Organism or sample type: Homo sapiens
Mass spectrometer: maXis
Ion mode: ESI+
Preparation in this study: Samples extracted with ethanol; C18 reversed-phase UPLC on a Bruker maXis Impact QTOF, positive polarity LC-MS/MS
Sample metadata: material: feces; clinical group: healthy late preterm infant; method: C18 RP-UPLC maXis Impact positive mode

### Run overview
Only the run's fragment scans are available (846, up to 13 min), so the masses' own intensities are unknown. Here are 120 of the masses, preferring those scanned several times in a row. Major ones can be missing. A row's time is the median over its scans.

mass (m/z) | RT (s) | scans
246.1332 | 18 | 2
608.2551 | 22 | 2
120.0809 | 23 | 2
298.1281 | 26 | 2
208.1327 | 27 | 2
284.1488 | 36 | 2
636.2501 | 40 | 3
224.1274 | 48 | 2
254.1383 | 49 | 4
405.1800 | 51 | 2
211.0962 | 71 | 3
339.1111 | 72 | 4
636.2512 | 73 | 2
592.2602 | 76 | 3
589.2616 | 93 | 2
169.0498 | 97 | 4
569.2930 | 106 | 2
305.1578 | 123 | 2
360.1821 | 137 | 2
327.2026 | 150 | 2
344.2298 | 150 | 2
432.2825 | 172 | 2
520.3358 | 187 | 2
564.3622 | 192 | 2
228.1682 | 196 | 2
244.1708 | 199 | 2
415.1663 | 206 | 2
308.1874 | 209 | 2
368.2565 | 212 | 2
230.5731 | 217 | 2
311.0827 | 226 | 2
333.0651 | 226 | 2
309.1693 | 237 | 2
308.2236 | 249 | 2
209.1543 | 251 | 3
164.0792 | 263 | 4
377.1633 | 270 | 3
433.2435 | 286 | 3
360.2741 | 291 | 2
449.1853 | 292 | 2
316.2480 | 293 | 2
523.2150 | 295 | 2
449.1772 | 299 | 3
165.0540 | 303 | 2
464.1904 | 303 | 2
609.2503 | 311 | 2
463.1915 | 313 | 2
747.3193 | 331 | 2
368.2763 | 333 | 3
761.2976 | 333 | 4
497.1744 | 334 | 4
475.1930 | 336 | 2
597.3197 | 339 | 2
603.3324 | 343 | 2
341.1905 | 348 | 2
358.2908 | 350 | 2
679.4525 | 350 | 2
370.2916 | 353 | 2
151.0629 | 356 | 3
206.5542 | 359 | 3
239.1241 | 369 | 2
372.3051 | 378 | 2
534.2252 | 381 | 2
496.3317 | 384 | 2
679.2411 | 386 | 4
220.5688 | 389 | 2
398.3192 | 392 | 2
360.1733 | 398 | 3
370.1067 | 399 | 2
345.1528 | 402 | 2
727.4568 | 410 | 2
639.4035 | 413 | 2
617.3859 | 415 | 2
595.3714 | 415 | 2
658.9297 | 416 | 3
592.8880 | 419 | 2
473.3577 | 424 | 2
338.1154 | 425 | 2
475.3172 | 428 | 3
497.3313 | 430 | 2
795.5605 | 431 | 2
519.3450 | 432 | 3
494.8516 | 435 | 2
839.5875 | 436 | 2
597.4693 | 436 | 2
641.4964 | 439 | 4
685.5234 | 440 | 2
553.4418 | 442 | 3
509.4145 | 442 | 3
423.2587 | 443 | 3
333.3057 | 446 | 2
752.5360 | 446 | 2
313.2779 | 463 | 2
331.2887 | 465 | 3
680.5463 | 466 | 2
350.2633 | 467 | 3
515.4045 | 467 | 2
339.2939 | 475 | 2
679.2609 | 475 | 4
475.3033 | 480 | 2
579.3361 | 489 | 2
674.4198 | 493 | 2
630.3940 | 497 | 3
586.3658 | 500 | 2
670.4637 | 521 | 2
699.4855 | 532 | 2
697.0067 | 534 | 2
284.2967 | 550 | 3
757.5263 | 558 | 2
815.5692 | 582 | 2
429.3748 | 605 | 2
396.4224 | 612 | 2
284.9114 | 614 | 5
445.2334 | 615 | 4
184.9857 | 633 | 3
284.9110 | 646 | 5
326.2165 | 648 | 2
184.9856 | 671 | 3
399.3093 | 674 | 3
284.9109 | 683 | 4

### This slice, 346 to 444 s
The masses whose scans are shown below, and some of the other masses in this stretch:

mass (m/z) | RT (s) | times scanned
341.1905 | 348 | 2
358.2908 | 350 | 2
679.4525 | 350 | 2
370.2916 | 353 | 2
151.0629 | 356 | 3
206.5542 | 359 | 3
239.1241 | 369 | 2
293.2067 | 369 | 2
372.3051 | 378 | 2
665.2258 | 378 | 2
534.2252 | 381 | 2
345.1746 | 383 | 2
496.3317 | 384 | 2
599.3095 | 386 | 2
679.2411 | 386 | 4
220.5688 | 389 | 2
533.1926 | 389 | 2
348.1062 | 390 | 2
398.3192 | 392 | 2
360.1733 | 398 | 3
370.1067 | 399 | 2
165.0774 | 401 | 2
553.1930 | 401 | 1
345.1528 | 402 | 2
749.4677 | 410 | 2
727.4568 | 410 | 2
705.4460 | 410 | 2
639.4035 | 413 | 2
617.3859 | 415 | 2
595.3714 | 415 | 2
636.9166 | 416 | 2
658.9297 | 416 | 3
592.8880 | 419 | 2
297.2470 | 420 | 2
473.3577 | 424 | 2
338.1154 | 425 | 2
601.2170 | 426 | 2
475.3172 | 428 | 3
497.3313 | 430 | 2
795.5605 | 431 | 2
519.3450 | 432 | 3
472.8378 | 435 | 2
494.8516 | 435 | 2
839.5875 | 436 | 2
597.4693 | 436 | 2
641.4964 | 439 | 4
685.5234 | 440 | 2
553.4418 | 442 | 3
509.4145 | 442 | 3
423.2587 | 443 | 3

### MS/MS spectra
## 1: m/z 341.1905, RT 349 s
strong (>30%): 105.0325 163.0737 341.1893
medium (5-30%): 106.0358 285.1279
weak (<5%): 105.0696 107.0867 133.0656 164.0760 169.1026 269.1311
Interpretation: Ranked ion formulas (unconfirmed): C17H29N2O3S+ 0.35; C18H30O4P+ 0.14.

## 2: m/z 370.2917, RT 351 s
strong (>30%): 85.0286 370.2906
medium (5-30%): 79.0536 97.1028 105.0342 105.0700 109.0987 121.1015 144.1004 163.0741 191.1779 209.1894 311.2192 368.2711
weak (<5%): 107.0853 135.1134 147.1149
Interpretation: Fragments with one fitting formula: 97.1028 C7H13+. Ranked ion formulas (unconfirmed): C21H40NO4+ 0.19. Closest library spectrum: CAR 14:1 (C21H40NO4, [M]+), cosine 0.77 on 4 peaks; too weak to name it.

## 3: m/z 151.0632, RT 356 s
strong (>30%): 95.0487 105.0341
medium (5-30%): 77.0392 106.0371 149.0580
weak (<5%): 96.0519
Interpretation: Ion C6H7N4O+, likely [M+H]+ of C6H6N4O; structure open. This scan alone may not settle the call. (p = 0.71)

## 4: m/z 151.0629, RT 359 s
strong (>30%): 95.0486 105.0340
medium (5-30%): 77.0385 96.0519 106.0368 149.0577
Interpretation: Ion C6H7N4O+, likely [M+H]+ of C6H6N4O; structure open. This scan alone may not settle the call. (p = 0.82)

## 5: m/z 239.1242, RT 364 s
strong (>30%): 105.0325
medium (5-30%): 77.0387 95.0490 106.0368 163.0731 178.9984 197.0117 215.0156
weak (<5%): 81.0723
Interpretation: Ranked ion formulas (unconfirmed): C8H19N2O6+ 0.15.

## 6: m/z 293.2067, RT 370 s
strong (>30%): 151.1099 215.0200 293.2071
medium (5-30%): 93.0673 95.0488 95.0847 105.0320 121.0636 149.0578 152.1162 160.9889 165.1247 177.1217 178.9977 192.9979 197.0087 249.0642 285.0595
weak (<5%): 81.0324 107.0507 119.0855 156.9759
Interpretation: Ion formula probably C16H30NaO3+. This scan alone may not settle the call. (p = 0.63).
Peak assignments:
m/z 293.2071 precursor
m/z 165.1247 C9H18NaO+
m/z 151.1099 C8H16NaO+
m/z 149.0578 C7H10NaO2+
m/z 119.0855 C9H11+
m/z 107.0507 C7H7O+

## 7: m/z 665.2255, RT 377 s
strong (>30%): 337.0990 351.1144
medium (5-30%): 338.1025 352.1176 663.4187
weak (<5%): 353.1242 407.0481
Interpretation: Ranked ion formulas (unconfirmed): C28H41O18+ 0.22.

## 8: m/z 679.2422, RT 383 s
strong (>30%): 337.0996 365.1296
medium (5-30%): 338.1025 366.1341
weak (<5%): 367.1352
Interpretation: Ranked ion formulas (unconfirmed): C29H43O18+ 0.31; C36H39O13+ 0.10.

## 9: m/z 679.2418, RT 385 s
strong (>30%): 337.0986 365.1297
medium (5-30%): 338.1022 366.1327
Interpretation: Ranked ion formulas (unconfirmed): C36H39O13+ 0.14.

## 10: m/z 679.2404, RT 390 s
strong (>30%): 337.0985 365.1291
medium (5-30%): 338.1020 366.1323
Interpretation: Ranked ion formulas (unconfirmed): C36H39O13+ 0.15; C29H43O18+ 0.10.

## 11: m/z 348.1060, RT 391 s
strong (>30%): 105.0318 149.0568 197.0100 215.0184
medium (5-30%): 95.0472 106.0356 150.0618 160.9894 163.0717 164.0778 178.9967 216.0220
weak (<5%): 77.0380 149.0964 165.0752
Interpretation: No confident match or formula.

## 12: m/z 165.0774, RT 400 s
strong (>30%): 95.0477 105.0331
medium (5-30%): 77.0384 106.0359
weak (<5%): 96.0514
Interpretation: Ranked ion formulas (unconfirmed): C7H9N4O+ 0.79. If right, neutral C7H8N4O, [M+H]+.

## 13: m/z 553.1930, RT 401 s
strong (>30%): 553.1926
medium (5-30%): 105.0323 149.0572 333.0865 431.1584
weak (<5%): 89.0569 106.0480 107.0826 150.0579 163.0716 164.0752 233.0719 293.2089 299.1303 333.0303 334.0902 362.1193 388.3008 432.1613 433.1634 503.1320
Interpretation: Ion formula probably C30H31O10+. What was isolated is the M+2 isotope of that ion.

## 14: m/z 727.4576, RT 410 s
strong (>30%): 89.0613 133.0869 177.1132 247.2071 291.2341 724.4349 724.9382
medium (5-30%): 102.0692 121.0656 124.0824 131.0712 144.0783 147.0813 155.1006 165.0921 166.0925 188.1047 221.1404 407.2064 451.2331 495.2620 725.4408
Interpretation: Fragments with one fitting formula: 89.0613 C4H9O2+. Commonly read as 89.0613 (polyethylene glycol unit), though other structures fit.

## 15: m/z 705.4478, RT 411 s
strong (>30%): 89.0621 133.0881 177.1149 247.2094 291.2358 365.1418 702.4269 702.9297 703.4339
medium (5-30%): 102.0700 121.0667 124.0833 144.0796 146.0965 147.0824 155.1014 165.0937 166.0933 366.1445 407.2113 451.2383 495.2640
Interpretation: Unknown.

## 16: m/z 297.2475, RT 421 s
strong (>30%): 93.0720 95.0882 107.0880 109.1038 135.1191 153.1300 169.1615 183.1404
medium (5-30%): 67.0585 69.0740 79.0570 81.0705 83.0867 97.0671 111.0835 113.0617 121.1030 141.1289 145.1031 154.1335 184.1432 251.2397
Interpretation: Precursor loses CH2O2 to 251.2397. Fragments with one fitting formula: 121.1030 C9H13+, 113.0617 C6H9O2+, 83.0867 C6H11+, 81.0705 C6H9+.

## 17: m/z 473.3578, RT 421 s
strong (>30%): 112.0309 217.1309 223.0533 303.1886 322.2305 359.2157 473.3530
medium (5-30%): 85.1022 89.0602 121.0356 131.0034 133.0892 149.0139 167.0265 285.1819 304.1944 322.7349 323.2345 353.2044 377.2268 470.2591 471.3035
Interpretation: Fragments with one fitting formula: 89.0602 C4H9O2+, 85.1022 C6H13+.

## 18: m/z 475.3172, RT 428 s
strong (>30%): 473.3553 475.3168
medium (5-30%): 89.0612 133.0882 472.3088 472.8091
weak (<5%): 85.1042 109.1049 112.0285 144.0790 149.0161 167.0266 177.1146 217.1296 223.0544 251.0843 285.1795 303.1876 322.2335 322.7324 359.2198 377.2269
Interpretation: Ion formula probably C27H43N2O5+. The call may need more than this one scan.

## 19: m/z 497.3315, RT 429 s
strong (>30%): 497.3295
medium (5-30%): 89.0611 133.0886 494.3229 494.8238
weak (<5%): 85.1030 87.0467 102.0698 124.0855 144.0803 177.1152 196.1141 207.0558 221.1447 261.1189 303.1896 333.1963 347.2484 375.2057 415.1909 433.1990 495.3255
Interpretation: Fragments with one fitting formula: 89.0611 C4H9O2+, 85.1030 C6H13+. Commonly read as 89.0611 (polyethylene glycol unit), though other structures fit.

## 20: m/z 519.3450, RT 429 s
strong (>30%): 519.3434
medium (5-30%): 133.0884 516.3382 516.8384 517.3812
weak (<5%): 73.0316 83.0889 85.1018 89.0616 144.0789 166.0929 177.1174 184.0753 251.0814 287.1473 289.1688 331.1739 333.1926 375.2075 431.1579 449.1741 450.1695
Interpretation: Fragments with one fitting formula: 89.0616 C4H9O2+, 85.1018 C6H13+. Commonly read as 89.0616 (polyethylene glycol unit), though other structures fit.

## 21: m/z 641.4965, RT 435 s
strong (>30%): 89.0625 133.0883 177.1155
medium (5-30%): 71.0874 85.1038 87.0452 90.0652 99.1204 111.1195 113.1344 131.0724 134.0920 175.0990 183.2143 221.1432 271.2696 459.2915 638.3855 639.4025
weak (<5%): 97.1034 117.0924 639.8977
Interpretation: Fragments with one fitting formula: 113.1344 C8H17+, 87.0452 C4H7O2+, 71.0874 C5H11+.

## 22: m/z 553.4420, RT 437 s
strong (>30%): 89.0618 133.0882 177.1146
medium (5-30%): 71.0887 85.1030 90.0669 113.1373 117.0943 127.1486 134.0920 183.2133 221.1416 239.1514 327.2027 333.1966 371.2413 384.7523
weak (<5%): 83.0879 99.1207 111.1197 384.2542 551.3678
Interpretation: Ion formula probably C28H61N2O8+. Another ion of the same compound would help confirm this. (p = 0.88).
Peak assignments:
m/z 371.2413 C15H35N2O8+
m/z 327.2027 C14H31O8+
m/z 127.1486 C9H19+
m/z 85.1030 C6H13+

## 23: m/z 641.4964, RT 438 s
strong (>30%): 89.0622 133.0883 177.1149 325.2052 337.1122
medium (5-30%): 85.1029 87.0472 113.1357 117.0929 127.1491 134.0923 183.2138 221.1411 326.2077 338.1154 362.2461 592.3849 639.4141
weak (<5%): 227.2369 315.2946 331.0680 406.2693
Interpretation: Fragments with one fitting formula: 127.1491 C9H19+, 117.0929 C6H13O2+, 85.1029 C6H13+.

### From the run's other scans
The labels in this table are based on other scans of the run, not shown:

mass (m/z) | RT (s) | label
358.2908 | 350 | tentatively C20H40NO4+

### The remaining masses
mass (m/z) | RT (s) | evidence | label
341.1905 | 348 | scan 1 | unknown
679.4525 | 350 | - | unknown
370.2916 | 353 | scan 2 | unknown
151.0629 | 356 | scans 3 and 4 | probably C6H6N4O [M+H]+
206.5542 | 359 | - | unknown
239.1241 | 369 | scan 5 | unknown
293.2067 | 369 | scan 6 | tentatively C16H30NaO3+
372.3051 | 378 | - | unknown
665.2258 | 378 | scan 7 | unknown
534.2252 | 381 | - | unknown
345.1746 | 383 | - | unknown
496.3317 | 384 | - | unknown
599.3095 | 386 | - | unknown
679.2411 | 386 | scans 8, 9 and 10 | unknown
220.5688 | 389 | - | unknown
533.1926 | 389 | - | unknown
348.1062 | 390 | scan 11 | unknown
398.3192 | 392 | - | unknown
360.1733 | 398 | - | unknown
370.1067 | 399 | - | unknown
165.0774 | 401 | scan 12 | unknown
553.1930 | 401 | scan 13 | perhaps an isotope peak of C30H31O10+
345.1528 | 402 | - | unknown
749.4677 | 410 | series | probably a PEG-type polymer or detergent, one of a series with steps of C2H4O
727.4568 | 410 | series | probably a PEG-type polymer or detergent, one of a series with steps of C2H4O
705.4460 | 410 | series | probably a PEG-type polymer or detergent, one of a series with steps of C2H4O
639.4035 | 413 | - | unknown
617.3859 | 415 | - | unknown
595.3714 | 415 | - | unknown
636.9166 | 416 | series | probably a PEG-type polymer or detergent, one of a series with steps of C2H4O
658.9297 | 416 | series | probably a PEG-type polymer or detergent, one of a series with steps of C2H4O
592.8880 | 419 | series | probably a PEG-type polymer or detergent, one of a series with steps of C2H4O
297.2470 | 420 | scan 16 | unknown
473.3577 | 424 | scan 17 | unknown
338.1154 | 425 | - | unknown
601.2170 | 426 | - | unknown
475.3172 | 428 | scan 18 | tentatively C27H43N2O5+
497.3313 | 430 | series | probably a PEG-type polymer or detergent, one of a series with steps of C2H4O
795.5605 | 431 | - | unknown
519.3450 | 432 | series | probably a PEG-type polymer or detergent, one of a series with steps of C2H4O
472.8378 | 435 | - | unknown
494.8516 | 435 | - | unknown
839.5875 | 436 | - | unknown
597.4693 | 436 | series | probably a PEG-type polymer or detergent, one of a series with steps of C2H4O
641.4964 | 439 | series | probably a PEG-type polymer or detergent, one of a series with steps of C2H4O
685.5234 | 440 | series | probably a PEG-type polymer or detergent, one of a series with steps of C2H4O
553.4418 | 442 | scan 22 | tentatively C28H61N2O8+
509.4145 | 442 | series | probably a PEG-type polymer or detergent, one of a series with steps of C2H4O
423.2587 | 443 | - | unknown